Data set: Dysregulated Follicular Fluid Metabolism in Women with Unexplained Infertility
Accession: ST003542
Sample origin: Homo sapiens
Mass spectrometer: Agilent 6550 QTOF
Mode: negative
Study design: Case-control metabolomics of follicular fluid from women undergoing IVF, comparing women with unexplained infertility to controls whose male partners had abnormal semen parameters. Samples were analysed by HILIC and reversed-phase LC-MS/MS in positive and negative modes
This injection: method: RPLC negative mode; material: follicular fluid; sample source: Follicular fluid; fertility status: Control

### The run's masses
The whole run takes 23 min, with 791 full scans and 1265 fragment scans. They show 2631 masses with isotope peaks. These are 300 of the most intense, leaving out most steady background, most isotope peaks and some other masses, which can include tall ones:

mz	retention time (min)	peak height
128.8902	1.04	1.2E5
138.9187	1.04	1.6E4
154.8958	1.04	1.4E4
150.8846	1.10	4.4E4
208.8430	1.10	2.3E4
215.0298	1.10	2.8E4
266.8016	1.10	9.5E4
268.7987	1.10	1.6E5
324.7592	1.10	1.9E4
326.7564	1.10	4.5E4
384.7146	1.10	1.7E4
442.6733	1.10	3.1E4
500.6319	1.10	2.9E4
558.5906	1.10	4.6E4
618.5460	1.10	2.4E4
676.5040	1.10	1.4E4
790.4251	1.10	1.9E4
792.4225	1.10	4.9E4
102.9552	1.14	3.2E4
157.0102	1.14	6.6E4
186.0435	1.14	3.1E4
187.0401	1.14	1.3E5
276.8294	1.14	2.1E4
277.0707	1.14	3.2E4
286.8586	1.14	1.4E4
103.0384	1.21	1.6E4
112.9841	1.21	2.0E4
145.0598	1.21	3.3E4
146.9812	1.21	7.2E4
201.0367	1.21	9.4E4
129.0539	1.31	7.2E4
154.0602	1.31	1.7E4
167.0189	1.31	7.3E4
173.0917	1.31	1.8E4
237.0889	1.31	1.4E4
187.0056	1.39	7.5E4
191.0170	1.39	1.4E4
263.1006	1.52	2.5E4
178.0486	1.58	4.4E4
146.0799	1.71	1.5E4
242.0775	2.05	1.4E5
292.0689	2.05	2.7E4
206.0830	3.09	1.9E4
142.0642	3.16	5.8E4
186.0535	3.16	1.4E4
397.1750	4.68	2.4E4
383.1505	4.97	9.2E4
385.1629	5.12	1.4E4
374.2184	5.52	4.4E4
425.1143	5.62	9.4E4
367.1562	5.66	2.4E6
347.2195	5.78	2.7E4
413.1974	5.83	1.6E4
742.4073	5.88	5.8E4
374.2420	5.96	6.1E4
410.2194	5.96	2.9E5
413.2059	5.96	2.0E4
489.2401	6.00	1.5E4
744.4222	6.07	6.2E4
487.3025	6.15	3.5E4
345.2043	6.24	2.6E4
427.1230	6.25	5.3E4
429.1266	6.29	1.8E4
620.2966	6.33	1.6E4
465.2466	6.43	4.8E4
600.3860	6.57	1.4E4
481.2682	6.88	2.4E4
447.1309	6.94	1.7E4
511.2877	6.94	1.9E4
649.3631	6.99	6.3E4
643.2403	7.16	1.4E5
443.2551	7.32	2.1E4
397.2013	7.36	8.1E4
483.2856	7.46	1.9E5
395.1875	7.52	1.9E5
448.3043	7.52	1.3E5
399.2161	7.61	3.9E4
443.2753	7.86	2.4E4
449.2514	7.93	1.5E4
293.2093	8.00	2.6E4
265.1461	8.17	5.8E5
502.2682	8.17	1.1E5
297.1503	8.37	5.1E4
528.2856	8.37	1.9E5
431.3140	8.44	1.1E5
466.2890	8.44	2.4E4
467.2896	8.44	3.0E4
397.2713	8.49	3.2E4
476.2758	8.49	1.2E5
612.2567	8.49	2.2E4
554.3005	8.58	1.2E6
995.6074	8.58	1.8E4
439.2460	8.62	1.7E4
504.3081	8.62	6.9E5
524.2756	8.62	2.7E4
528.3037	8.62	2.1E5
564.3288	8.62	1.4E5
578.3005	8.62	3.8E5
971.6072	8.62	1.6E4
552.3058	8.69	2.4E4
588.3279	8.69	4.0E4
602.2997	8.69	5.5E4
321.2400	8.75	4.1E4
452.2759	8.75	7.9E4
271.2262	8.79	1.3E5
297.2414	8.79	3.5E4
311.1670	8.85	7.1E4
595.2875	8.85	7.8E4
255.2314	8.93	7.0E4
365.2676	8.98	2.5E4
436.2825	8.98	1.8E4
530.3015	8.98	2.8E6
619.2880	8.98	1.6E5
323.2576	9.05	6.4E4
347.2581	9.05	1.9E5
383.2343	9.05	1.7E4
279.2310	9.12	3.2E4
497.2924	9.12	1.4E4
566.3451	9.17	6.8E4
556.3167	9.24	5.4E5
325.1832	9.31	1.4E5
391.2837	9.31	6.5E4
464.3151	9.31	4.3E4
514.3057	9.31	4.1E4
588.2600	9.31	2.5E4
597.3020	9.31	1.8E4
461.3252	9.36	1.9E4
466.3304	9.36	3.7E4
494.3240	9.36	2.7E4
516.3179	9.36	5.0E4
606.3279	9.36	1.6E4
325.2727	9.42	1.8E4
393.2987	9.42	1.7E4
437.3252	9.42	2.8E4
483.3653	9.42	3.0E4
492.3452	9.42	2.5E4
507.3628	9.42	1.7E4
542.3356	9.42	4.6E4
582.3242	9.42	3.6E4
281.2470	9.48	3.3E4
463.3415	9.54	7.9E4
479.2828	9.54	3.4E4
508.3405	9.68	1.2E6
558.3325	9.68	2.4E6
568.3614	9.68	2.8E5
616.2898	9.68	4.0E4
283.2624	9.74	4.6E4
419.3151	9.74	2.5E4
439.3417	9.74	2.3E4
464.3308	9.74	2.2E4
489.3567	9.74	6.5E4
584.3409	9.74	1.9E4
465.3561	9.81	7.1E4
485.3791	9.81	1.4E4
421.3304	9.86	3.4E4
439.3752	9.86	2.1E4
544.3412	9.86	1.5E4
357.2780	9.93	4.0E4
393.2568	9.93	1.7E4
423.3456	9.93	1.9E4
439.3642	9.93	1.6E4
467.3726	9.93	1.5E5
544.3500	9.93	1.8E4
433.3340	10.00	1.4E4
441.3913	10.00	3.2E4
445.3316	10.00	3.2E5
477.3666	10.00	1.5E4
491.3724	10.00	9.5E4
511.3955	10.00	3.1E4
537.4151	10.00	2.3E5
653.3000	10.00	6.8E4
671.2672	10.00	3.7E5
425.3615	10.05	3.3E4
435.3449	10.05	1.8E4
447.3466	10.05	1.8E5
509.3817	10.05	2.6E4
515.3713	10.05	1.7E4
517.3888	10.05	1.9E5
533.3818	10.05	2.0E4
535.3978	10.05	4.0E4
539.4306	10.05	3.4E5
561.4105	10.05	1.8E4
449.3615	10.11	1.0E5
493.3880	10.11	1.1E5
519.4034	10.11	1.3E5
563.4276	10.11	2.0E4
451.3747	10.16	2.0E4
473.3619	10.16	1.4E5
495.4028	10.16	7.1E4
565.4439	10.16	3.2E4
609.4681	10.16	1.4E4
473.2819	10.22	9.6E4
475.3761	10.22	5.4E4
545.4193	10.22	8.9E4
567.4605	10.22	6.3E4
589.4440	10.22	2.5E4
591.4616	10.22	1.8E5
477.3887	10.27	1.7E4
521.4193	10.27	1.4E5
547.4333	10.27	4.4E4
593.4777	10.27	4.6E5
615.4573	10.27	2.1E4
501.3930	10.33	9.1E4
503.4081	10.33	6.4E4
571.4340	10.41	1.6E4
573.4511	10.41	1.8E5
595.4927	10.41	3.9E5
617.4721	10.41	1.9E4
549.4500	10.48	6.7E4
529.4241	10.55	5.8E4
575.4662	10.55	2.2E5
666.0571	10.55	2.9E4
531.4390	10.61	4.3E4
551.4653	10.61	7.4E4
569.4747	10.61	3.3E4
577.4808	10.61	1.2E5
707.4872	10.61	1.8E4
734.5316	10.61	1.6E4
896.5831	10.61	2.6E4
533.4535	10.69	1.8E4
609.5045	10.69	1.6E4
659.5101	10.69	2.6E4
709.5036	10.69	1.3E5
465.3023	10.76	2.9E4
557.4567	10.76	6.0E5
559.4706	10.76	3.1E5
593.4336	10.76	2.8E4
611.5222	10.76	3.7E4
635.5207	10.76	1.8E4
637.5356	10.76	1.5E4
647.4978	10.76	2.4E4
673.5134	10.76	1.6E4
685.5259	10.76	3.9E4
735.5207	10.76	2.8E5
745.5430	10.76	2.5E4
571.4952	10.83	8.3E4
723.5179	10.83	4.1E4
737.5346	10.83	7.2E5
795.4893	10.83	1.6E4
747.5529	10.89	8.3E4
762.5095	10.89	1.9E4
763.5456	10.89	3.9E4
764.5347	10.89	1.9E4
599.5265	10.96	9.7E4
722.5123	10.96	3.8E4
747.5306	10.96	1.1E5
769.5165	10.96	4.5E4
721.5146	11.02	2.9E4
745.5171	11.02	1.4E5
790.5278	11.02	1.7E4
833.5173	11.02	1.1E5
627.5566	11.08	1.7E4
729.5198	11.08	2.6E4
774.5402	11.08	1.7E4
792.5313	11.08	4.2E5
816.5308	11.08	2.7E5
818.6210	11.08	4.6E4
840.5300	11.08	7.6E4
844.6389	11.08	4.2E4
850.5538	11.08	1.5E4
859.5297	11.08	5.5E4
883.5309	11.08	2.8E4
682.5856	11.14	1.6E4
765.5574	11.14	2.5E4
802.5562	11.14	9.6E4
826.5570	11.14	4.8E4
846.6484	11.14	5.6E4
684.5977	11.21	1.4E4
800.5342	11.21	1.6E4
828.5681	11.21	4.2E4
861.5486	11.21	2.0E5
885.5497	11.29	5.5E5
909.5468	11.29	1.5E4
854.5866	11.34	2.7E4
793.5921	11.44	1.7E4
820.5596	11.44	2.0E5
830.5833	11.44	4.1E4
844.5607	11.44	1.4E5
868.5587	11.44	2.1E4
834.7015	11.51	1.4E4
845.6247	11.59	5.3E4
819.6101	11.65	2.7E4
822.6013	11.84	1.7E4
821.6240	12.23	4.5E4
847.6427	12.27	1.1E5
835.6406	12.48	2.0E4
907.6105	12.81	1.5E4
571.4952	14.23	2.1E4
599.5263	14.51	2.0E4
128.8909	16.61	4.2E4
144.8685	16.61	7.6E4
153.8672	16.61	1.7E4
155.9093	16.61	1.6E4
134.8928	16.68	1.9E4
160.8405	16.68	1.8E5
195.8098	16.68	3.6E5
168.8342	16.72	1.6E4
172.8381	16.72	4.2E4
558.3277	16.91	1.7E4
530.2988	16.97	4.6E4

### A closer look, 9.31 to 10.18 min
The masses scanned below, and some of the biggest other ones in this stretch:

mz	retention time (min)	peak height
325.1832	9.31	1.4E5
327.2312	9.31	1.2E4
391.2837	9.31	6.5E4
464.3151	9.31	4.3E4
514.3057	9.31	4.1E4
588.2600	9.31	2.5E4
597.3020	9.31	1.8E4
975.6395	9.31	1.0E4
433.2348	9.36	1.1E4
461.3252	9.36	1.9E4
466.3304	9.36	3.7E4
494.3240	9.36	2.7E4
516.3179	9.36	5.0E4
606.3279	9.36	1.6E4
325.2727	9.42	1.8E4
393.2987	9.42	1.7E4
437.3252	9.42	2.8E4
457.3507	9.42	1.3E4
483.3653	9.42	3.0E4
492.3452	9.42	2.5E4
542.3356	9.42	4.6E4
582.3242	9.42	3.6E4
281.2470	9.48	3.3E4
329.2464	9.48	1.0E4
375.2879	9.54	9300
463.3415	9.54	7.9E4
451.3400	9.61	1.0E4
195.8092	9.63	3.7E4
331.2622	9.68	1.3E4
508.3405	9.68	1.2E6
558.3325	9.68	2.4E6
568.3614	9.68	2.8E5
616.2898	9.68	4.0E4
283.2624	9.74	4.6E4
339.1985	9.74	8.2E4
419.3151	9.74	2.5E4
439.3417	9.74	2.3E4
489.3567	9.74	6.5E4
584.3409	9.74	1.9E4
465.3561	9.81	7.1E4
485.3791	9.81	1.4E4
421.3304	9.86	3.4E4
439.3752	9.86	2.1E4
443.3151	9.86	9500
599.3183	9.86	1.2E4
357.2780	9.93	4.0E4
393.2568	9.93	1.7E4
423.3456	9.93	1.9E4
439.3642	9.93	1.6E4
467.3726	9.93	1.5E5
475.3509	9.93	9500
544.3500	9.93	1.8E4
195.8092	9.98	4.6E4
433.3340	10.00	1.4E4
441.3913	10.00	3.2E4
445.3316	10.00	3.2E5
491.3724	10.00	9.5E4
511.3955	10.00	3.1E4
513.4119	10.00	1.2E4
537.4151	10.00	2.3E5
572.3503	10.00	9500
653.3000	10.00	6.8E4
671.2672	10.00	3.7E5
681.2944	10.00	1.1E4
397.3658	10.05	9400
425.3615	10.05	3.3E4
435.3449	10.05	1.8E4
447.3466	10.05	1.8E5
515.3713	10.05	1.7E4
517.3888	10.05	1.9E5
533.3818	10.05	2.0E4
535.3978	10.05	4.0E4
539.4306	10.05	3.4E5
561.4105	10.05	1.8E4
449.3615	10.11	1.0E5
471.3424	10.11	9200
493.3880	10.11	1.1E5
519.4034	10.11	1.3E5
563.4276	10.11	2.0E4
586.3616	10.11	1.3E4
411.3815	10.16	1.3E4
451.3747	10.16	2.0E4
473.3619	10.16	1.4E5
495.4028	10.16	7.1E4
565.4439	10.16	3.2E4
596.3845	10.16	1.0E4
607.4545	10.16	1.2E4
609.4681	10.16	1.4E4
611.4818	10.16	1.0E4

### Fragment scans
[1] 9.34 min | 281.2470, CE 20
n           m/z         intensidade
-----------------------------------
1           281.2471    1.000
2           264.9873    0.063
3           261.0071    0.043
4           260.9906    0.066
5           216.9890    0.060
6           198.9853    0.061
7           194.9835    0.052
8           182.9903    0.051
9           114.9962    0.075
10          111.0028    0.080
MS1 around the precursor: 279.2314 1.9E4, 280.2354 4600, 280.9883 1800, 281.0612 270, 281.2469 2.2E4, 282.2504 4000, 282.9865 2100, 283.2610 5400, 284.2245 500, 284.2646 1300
Best ion formula, uncertain: C18H33O2-.

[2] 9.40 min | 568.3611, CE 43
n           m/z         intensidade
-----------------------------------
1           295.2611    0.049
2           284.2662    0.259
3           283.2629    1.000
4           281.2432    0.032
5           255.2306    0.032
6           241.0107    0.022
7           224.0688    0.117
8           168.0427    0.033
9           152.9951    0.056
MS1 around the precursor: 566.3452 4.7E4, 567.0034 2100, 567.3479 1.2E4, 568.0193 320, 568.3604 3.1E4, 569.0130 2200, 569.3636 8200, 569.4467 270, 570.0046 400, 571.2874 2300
Lipid LPC 18:0 (C26H54NO7P, [M+HCOO]-); chains and positions are not fixed.
Fragment ions:
  m/z 152.9951 C3H6O5P-
  m/z 224.0688 C14H10NO2-
  m/z 283.2629 C18H35O2-
  m/z 295.2611 C19H35O2-

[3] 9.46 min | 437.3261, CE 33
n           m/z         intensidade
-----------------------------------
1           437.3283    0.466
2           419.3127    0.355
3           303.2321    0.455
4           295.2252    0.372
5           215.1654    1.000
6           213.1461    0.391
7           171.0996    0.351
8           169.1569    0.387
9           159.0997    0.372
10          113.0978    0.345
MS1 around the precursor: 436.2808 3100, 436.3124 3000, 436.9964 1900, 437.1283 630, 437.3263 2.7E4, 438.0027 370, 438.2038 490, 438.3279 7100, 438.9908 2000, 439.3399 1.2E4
Best ion formula, uncertain: C26H45O5-. A better scan would help confirm this. Some main peaks are unassigned, so the spectrum may be mixed.

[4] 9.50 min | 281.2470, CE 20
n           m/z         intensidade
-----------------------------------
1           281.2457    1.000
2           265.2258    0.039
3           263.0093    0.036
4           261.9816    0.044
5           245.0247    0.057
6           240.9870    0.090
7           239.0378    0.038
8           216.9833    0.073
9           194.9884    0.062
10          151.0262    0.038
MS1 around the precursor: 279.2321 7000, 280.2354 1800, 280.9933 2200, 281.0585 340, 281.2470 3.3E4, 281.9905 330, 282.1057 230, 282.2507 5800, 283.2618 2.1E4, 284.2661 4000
Best ion formula, uncertain: C18H33O2-.

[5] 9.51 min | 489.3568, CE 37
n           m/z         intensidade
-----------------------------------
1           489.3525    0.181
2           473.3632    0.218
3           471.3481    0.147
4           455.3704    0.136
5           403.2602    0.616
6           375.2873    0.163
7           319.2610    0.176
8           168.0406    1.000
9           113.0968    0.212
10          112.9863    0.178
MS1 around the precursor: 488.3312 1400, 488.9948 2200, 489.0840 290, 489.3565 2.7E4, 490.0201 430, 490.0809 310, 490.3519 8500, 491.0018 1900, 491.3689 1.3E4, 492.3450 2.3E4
Best ion formula, uncertain: C30H49O5-.

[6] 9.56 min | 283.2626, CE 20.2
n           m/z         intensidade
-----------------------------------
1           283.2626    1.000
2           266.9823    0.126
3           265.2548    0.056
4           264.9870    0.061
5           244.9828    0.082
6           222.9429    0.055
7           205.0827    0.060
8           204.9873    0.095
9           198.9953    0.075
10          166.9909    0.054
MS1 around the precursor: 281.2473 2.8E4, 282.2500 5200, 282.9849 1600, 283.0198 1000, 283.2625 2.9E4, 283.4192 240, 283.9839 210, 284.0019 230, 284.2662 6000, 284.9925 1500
Elutes with scan 2, which has this ion among its fragments, so it may be a piece formed before the scan. From this scan alone: Best ion formula, uncertain: C18H35O2-. May be an in-source fragment.

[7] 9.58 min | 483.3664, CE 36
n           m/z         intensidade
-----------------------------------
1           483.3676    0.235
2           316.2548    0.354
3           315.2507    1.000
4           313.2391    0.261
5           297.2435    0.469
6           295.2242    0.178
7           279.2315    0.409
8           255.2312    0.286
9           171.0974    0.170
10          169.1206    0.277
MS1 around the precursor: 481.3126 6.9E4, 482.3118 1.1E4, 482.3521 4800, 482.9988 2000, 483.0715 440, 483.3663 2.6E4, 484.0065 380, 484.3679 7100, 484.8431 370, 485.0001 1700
Formula: undetermined. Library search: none.

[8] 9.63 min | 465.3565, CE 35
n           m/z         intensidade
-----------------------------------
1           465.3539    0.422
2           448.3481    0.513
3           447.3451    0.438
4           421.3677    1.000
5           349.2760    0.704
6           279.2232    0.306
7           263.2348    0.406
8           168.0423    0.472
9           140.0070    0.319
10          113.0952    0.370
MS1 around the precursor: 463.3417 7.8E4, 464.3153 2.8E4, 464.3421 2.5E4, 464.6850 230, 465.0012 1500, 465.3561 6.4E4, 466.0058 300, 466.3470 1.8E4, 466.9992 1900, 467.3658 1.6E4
Best ion formula, uncertain: C28H49O5-. Some main peaks are unassigned, so the spectrum may be mixed.

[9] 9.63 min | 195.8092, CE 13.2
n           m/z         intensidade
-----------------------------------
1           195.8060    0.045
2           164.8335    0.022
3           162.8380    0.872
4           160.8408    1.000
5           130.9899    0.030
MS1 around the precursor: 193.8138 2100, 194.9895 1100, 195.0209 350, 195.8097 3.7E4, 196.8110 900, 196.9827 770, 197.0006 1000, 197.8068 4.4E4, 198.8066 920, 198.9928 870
Likely inorganic or metal-containing ion.

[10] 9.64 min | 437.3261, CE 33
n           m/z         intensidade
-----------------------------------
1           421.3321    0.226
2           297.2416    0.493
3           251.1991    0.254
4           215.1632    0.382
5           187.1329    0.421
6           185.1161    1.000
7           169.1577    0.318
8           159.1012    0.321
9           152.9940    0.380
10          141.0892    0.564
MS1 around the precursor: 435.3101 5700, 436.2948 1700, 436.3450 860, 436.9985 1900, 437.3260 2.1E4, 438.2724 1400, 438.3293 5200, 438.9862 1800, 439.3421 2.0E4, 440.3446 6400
Best ion formula, uncertain: C26H45O5-. A better scan would help confirm this.
Fragment ions:
  m/z 159.1012 C8H15O3-
  m/z 169.1577 C11H21O-
  m/z 185.1161 C10H17O3-
  m/z 187.1329 C10H19O3-
  m/z 215.1632 C12H23O3-
  m/z 251.1991 C16H27O2-
  m/z 297.2416 C18H33O3-

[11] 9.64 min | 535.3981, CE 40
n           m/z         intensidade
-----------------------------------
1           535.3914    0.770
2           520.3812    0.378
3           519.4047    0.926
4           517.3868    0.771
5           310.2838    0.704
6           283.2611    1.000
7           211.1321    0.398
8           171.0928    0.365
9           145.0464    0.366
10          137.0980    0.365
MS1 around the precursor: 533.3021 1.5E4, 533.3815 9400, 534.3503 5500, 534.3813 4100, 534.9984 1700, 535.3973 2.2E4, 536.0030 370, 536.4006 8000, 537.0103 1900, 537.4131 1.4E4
Mass differences fit H2O to 517.3868. Formula: undetermined. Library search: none.

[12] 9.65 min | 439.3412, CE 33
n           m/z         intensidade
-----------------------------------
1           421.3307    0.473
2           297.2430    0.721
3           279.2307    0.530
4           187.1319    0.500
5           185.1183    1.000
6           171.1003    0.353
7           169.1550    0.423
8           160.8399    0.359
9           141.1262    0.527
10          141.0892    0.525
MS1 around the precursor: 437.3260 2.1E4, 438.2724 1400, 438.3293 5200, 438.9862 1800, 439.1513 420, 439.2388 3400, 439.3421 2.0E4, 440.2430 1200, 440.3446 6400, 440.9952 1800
Mass differences fit H2O to 421.3307. Formula: undetermined. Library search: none.

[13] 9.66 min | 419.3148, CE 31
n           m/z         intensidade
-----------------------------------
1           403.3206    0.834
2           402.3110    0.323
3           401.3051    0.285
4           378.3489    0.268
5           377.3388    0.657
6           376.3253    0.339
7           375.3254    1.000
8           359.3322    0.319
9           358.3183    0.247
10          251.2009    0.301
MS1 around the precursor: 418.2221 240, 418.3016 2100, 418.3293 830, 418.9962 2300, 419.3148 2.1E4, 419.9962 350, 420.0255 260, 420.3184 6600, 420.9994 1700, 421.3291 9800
Best ion formula, uncertain: C26H43O4-. Some main peaks are unassigned, so the spectrum may be mixed.

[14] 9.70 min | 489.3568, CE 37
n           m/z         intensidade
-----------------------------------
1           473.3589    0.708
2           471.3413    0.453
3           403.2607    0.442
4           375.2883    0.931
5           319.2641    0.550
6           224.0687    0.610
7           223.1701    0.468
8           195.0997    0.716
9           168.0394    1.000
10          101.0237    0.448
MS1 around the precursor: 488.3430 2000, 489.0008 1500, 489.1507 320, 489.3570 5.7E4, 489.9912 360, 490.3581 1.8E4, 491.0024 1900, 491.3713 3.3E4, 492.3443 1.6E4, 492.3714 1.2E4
Best ion formula, uncertain: C30H49O5-.

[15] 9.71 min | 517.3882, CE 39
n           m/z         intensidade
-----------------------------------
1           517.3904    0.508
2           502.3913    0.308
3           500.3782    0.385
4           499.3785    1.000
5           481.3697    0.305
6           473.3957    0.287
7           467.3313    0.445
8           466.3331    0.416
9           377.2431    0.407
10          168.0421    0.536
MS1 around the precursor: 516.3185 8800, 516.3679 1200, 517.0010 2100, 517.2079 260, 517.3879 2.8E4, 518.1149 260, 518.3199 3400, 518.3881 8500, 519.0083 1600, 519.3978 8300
Mass differences fit H2O to 499.3785. Formula: undetermined. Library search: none.

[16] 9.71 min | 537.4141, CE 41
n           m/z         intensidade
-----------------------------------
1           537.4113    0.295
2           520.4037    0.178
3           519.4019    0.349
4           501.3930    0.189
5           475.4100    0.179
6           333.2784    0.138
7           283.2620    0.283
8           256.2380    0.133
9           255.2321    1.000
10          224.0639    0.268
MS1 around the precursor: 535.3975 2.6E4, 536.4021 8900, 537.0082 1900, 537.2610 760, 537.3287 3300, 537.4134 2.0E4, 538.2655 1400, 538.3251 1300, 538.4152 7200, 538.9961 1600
Best ion formula, uncertain: C32H57O6-.
Fragment ions:
  m/z 255.2321 C16H31O2-
  m/z 283.2620 C18H35O2-
  m/z 333.2784 C22H37O2-
  m/z 475.4100 C31H55O3-
  m/z 501.3930 C32H53O4-
  m/z 519.4019 C32H55O5-
  m/z 537.4113 C32H57O6- (precursor)

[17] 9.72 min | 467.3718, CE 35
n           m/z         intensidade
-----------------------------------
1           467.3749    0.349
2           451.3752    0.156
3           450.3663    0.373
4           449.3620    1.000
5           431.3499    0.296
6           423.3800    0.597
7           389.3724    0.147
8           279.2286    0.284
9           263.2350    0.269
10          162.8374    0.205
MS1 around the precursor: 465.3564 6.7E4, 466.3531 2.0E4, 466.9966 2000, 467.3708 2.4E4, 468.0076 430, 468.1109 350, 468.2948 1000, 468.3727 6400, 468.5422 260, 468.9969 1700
Best ion formula, uncertain: C28H51O5-.
Fragment ions:
  m/z 263.2350 C18H31O-
  m/z 423.3800 C27H51O3-
  m/z 431.3499 C28H47O3-
  m/z 449.3620 C28H49O4-
  m/z 467.3749 C28H51O5- (precursor)

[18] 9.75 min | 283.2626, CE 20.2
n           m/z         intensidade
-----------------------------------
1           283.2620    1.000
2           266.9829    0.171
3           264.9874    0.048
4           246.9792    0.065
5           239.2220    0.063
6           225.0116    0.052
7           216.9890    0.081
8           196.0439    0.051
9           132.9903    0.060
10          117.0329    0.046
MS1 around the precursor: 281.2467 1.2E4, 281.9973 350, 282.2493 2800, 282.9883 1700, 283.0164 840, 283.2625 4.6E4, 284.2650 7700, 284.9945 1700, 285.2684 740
This mass peaks at the same time as that of scan 2, which has this ion among its fragments, so it may be a piece broken off in the ion source. Without that clue: Best ion formula, uncertain: C18H35O2-. May be an in-source fragment.

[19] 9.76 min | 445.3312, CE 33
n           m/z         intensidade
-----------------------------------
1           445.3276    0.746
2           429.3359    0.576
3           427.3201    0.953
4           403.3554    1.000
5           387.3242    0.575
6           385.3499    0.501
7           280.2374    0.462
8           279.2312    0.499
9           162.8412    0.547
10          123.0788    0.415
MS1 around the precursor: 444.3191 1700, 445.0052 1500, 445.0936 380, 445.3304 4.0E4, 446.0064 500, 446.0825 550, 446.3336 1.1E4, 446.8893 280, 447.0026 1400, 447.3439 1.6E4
Best ion formula, uncertain: C28H45O4-. A better scan would help confirm this. Some main peaks are unassigned, so the spectrum may be mixed.

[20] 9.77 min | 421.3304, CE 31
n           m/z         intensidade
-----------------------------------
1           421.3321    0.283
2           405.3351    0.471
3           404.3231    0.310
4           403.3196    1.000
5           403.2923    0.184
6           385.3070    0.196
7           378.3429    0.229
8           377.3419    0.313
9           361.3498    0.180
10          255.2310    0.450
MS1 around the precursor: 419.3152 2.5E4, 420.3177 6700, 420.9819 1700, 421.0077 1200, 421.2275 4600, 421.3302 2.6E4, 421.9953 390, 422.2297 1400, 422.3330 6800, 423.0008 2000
Best ion formula, uncertain: C26H45O4-.

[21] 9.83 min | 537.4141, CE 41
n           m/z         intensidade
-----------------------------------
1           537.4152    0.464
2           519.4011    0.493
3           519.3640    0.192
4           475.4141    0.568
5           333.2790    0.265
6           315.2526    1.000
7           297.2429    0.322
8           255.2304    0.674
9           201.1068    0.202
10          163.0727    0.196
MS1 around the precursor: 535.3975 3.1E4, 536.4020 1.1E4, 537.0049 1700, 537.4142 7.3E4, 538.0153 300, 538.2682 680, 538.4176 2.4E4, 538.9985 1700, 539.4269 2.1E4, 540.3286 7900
Best ion formula, uncertain: C32H57O6-. A better scan would help confirm this.
Fragment ions:
  m/z 255.2304 C16H31O2-
  m/z 315.2526 C18H35O4-
  m/z 333.2790 C22H37O2-
  m/z 475.4141 C31H55O3-
  m/z 519.4011 C32H55O5-
  m/z 537.4152 C32H57O6- (precursor)

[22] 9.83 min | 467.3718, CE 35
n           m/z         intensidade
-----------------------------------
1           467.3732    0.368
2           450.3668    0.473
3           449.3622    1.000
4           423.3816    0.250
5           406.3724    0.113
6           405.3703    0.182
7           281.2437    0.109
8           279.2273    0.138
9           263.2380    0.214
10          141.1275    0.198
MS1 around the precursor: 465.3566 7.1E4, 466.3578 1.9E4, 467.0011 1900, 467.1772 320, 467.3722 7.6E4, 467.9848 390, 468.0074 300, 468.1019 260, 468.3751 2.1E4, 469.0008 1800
Best ion formula, uncertain: C28H51O5-.
Fragment ions:
  m/z 141.1275 C9H17O-
  m/z 405.3703 C27H49O2-
  m/z 423.3816 C27H51O3-
  m/z 449.3622 C28H49O4-
  m/z 467.3732 C28H51O5- (precursor)

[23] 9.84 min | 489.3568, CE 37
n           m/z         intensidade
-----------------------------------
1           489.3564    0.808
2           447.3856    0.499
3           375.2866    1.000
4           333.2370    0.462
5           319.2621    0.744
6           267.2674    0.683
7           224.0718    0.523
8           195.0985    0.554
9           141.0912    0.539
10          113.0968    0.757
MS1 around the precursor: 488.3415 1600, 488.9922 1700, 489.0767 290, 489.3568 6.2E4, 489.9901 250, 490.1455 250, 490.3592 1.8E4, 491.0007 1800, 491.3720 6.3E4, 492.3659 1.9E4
The ion is C30H49O5-. A better scan would help confirm this. Some main peaks are unassigned, so the spectrum may be mixed.

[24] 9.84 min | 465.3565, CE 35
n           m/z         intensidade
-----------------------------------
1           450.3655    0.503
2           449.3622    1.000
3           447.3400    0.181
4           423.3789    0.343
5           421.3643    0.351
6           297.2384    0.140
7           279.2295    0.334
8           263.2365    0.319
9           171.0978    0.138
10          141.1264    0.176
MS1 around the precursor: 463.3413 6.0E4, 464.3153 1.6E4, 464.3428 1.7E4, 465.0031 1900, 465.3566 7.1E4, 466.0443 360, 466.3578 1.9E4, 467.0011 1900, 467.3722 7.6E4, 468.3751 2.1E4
Best ion formula, uncertain: C28H49O5-. A better scan would help confirm this.

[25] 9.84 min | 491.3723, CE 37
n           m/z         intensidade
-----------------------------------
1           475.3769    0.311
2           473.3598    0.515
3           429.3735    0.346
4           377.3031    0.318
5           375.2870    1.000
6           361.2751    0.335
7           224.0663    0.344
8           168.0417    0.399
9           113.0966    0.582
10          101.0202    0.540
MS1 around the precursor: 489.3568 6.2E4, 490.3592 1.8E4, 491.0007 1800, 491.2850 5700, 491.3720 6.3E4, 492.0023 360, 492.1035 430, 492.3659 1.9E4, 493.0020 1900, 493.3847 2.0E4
Best ion formula, uncertain: C30H51O5-.

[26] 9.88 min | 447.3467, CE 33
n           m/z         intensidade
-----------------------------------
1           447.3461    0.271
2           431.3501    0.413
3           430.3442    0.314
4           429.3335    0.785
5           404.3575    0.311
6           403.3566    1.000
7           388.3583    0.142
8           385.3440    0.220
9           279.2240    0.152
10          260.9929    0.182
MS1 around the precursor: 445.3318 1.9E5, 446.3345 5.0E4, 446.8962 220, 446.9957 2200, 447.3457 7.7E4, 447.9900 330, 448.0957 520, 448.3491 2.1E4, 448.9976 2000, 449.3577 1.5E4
Best ion formula, uncertain: C28H47O4-. A better scan would help confirm this.
Fragment ions:
  m/z 385.3440 C27H45O-
  m/z 403.3566 C27H47O2-
  m/z 429.3335 C28H45O3-
  m/z 430.3442 C28H46O3-•
  m/z 447.3461 C28H47O4- (precursor)

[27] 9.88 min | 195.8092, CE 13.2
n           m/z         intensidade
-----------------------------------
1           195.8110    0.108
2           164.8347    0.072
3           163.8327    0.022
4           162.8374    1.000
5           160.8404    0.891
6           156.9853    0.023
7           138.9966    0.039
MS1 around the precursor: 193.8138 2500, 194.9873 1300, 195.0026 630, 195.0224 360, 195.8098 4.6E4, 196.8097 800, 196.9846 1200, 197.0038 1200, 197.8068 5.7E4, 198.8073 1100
Likely inorganic or metal-containing ion.

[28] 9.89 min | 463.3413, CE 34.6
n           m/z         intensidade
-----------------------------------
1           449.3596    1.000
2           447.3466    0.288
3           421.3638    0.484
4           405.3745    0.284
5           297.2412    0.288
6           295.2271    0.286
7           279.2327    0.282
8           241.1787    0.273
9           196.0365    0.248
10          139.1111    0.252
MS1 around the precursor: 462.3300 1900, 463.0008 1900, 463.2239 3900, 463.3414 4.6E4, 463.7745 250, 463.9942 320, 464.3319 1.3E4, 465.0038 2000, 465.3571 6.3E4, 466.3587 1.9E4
Formula: undetermined. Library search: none.

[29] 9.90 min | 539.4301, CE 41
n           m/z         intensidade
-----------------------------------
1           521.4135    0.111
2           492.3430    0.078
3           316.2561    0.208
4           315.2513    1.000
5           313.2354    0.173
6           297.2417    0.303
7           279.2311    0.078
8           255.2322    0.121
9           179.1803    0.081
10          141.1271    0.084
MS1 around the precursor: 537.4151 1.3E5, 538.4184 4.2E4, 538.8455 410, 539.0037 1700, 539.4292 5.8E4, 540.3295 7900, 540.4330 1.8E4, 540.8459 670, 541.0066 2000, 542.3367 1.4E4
Likely formula C32H60O6 ([M-H]-, ion C32H59O6-). Likely class: Fatty Acyls. A better scan would help confirm this.
Fragment ions:
  m/z 141.1271 C9H17O-
  m/z 255.2322 C16H31O2-
  m/z 279.2311 C18H31O2-
  m/z 297.2417 C18H33O3-
  m/z 313.2354 C18H33O4-
  m/z 315.2513 C18H35O4-

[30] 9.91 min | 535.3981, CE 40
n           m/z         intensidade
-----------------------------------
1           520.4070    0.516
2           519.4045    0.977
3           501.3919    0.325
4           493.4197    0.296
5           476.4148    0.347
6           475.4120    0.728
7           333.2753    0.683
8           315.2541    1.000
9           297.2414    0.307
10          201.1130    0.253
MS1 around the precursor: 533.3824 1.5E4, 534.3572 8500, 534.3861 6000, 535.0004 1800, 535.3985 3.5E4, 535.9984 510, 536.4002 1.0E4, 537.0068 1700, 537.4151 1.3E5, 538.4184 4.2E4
Best ion formula, uncertain: C32H55O6-. This ion alone may not settle the call.

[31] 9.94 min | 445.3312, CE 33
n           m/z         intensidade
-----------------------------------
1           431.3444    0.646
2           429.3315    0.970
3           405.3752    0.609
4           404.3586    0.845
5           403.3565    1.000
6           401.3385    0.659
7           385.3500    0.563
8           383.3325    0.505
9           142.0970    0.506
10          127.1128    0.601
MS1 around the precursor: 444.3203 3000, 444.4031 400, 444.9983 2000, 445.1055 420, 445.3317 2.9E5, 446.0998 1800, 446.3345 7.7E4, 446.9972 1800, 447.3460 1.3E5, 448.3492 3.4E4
Best ion formula, uncertain: C28H45O4-. A better scan would help confirm this. Some main peaks are unassigned, so the spectrum may be mixed.

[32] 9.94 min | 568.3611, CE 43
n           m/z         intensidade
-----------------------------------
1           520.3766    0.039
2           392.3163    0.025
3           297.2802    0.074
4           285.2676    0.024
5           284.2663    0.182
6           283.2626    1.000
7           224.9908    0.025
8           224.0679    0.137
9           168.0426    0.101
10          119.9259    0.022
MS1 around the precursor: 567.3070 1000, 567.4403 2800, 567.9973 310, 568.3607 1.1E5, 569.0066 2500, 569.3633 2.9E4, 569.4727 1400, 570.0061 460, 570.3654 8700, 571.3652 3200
Likely the lipid LPC 18:0 (C26H54NO7P, [M+HCOO]-). A better scan would help confirm this.
Fragment ions:
  m/z 168.0426 C4H11NO4P-
  m/z 224.0679 C7H15NO5P-
  m/z 283.2626 C18H35O2-

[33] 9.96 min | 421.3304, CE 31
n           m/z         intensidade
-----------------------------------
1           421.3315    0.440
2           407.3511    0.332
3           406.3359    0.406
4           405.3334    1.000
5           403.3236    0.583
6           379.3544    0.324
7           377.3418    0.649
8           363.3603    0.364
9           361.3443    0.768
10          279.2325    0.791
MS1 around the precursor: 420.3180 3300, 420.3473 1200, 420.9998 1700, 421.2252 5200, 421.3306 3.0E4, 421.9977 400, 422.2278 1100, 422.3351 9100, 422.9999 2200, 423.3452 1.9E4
Best ion formula, uncertain: C26H45O4-. Some main peaks are unassigned, so the spectrum may be mixed.

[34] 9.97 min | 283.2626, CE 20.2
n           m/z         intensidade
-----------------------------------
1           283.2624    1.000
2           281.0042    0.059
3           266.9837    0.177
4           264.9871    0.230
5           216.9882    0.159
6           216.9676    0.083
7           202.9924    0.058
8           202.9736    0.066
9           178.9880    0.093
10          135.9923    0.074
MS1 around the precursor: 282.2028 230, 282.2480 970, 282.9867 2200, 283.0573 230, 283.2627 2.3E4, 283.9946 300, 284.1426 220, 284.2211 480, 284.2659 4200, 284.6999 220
This mass peaks at the same time as that of scan 2, which has this ion among its fragments, so it may be a piece broken off in the ion source. From this scan alone: Best ion formula, uncertain: C18H35O2-.

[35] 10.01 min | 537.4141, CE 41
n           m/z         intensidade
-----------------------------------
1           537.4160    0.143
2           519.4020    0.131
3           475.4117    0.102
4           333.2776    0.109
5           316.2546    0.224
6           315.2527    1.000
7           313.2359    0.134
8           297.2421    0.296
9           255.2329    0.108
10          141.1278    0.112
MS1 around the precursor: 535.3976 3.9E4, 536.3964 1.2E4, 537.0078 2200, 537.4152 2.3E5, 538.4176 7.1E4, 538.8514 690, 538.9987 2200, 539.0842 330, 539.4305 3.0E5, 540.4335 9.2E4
Best ion formula, uncertain: C32H57O6-.
Fragment ions:
  m/z 141.1278 C9H17O-
  m/z 297.2421 C18H33O3-
  m/z 313.2359 C18H33O4-
  m/z 315.2527 C18H35O4-
  m/z 333.2776 C22H37O2-
  m/z 475.4117 C31H55O3-
  m/z 519.4020 C32H55O5-
  m/z 537.4160 C32H57O6- (precursor)

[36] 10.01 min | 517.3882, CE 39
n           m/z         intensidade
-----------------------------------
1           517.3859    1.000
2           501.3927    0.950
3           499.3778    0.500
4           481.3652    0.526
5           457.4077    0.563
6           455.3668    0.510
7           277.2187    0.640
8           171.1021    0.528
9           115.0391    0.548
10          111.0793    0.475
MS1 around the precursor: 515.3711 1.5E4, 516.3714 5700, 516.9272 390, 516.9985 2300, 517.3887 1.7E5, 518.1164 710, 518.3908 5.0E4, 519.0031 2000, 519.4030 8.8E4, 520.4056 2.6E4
Best ion formula, uncertain: C32H53O5-. A better scan would help confirm this.

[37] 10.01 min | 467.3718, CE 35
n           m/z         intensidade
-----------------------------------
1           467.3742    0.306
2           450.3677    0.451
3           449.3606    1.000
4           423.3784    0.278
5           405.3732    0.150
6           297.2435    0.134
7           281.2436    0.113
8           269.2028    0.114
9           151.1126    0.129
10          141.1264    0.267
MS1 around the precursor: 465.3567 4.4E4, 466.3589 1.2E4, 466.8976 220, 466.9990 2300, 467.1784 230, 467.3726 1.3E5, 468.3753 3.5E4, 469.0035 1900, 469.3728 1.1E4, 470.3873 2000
Best ion formula, uncertain: C28H51O5-. A better scan would help confirm this.
Fragment ions:
  m/z 141.1264 C9H17O-
  m/z 423.3784 C27H51O3-
  m/z 449.3606 C28H49O4-
  m/z 450.3677 C28H50O4-•
  m/z 467.3742 C28H51O5- (precursor)

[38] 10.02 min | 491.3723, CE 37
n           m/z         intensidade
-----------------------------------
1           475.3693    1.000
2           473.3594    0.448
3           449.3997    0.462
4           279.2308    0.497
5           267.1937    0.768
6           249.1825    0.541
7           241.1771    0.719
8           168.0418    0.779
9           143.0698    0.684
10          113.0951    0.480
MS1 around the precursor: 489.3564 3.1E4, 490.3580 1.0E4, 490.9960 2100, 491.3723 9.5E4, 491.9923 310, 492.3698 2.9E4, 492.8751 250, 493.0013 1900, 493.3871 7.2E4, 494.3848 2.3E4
Best ion formula, uncertain: C30H51O5-. A better scan would help confirm this. Some main peaks are unassigned, so the spectrum may be mixed.

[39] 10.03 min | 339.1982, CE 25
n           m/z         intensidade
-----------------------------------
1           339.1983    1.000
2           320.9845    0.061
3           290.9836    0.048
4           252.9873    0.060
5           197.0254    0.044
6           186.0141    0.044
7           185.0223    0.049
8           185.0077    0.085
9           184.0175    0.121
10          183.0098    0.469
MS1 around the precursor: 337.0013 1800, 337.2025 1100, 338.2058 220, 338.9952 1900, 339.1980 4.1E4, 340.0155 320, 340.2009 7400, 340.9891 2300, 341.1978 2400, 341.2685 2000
Likely formula C19H32O3S ([M-H]-, ion C19H31O3S-). Likely class: Benzene and substituted derivatives.
Possible structures for C19H32O3S [M-H]- (probability):
  0.29 4-tridecylbenzenesulfonic acid, CCCCCCCCCCCCCc1ccc(S(=O)(=O)O)cc1
  0.04 3-tridecylbenzenesulfonic acid, CCCCCCCCCCCCCc1cccc(S(=O)(=O)O)c1
  0.04 4-tridecan-3-ylbenzenesulfonic acid, CCCCCCCCCCC(CC)c1ccc(S(=O)(=O)O)cc1
  0.63 not listed
Fragment ions:
  m/z 183.0098 C8H7O3S-
  m/z 184.0175 C8H8O3S-•
  m/z 197.0254 C9H9O3S-
  m/z 339.1983 C19H31O3S- (precursor)

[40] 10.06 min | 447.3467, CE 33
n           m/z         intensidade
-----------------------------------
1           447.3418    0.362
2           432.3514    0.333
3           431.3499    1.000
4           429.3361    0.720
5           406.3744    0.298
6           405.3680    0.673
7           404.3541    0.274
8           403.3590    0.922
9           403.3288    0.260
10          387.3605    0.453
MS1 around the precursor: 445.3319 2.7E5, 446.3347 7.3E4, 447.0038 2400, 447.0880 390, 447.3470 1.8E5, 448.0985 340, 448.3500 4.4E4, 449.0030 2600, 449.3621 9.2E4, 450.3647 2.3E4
Best ion formula, uncertain: C28H47O4-. A better scan would help confirm this.

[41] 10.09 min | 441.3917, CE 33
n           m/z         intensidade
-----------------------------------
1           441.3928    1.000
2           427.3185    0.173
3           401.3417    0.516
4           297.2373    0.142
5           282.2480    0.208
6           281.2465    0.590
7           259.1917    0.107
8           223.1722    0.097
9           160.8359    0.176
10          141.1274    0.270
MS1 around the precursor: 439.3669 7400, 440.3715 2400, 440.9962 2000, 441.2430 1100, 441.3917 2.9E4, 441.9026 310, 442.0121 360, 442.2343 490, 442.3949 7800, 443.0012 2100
Best ion formula, uncertain: C27H53O4-.

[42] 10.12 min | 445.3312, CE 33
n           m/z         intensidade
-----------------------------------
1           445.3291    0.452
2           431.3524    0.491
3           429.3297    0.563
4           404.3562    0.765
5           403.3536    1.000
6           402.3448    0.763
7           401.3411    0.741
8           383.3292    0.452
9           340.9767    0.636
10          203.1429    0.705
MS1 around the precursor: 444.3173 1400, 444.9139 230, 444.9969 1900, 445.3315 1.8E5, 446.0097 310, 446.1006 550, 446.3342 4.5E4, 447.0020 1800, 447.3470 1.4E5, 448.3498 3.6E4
Mass differences fit CO2 to 401.3411. Formula: undetermined. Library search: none.

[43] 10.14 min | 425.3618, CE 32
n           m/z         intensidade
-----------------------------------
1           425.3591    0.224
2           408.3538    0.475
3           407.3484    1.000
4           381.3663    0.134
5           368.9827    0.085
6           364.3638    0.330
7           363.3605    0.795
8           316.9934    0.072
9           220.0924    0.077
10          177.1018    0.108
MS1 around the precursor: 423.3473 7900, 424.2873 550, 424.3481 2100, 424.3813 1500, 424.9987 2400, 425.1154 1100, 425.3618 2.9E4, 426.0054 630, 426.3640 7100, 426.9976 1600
Likely formula C26H50O4 ([M-H]-, ion C26H49O4-). Likely class: Fatty Acyls.
Possible structures for C26H50O4 [M-H]- (probability):
  0.15 Hexacosanedioate, O=C(O)CCCCCCCCCCCCCCCCCCCCCCCCC(=O)O
  0.85 not listed
Fragment ions:
  m/z 363.3605 C25H47O-
  m/z 407.3484 C26H47O3-
  m/z 425.3591 C26H49O4- (precursor)

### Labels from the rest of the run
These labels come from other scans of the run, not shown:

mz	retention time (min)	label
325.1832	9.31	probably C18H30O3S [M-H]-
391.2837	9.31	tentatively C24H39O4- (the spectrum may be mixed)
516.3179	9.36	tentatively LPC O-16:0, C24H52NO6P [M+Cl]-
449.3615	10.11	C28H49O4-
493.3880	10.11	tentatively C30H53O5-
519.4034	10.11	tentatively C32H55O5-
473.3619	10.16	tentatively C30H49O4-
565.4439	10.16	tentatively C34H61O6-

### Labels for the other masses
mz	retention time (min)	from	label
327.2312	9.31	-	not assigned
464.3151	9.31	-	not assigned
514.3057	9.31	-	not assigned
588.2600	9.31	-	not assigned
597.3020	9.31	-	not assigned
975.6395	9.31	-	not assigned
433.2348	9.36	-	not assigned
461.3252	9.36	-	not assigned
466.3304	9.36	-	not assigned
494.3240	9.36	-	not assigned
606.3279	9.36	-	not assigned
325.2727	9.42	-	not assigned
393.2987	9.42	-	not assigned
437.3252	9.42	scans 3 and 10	tentatively C26H45O5- (the spectrum may be mixed)
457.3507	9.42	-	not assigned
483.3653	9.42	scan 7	not assigned
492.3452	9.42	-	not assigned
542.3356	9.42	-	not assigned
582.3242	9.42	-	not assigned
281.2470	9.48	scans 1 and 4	tentatively C18H33O2-
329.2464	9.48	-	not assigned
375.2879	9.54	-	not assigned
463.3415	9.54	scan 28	not assigned
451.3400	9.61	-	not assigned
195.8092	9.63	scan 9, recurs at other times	probably an inorganic or metal-containing ion (perhaps background, or a peak's tail)
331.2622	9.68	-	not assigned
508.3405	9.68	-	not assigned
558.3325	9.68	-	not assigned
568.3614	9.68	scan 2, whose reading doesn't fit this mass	not assigned
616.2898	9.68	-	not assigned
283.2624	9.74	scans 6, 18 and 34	tentatively C18H35O2-
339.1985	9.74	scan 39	probably C19H32O3S [M-H]-
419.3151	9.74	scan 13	tentatively C26H43O4- (the spectrum may be mixed)
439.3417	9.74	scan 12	not assigned
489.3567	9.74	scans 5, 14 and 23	tentatively C30H49O5-
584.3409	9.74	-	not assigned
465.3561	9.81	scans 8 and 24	tentatively C28H49O5- (the spectrum may be mixed)
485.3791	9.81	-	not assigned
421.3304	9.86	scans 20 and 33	tentatively C26H45O4-
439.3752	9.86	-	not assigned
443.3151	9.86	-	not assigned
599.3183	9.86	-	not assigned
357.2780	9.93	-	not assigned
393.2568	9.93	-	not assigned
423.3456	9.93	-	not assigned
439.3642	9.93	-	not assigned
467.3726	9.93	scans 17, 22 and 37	tentatively C28H51O5-
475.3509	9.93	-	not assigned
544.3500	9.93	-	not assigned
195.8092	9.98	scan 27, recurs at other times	probably an inorganic or metal-containing ion (perhaps background, or a peak's tail)
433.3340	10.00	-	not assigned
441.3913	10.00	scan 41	tentatively C27H53O4-
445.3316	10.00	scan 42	not assigned
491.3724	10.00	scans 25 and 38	tentatively C30H51O5-
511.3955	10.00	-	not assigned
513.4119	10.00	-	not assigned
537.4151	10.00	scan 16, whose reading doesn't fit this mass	not assigned
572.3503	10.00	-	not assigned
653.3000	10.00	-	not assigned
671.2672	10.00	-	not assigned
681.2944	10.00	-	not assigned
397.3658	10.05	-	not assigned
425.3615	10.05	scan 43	probably C26H50O4 [M-H]-
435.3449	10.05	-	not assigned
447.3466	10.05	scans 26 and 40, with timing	tentatively C28H47O4-, though it may just be [M+Na-2H]- of the molecule that gives 425.3615 (C26H50O4)
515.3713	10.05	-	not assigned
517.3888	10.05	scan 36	tentatively C32H53O5-
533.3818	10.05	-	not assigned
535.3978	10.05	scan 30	tentatively C32H55O6-
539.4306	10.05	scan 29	probably C32H60O6 [M-H]-
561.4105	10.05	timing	probably [M+Na-2H]- of the molecule that gives 539.4306 (C32H60O6)
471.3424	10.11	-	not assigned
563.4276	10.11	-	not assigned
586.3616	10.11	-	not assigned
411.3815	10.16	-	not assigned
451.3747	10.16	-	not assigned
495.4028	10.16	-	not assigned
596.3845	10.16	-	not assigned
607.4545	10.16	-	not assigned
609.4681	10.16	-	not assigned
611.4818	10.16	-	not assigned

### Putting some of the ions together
- At 10.05 min, 2 masses probably come from one molecule, C32H60O6: 539.4306 [M-H]- and 561.4105 [M+Na-2H]-.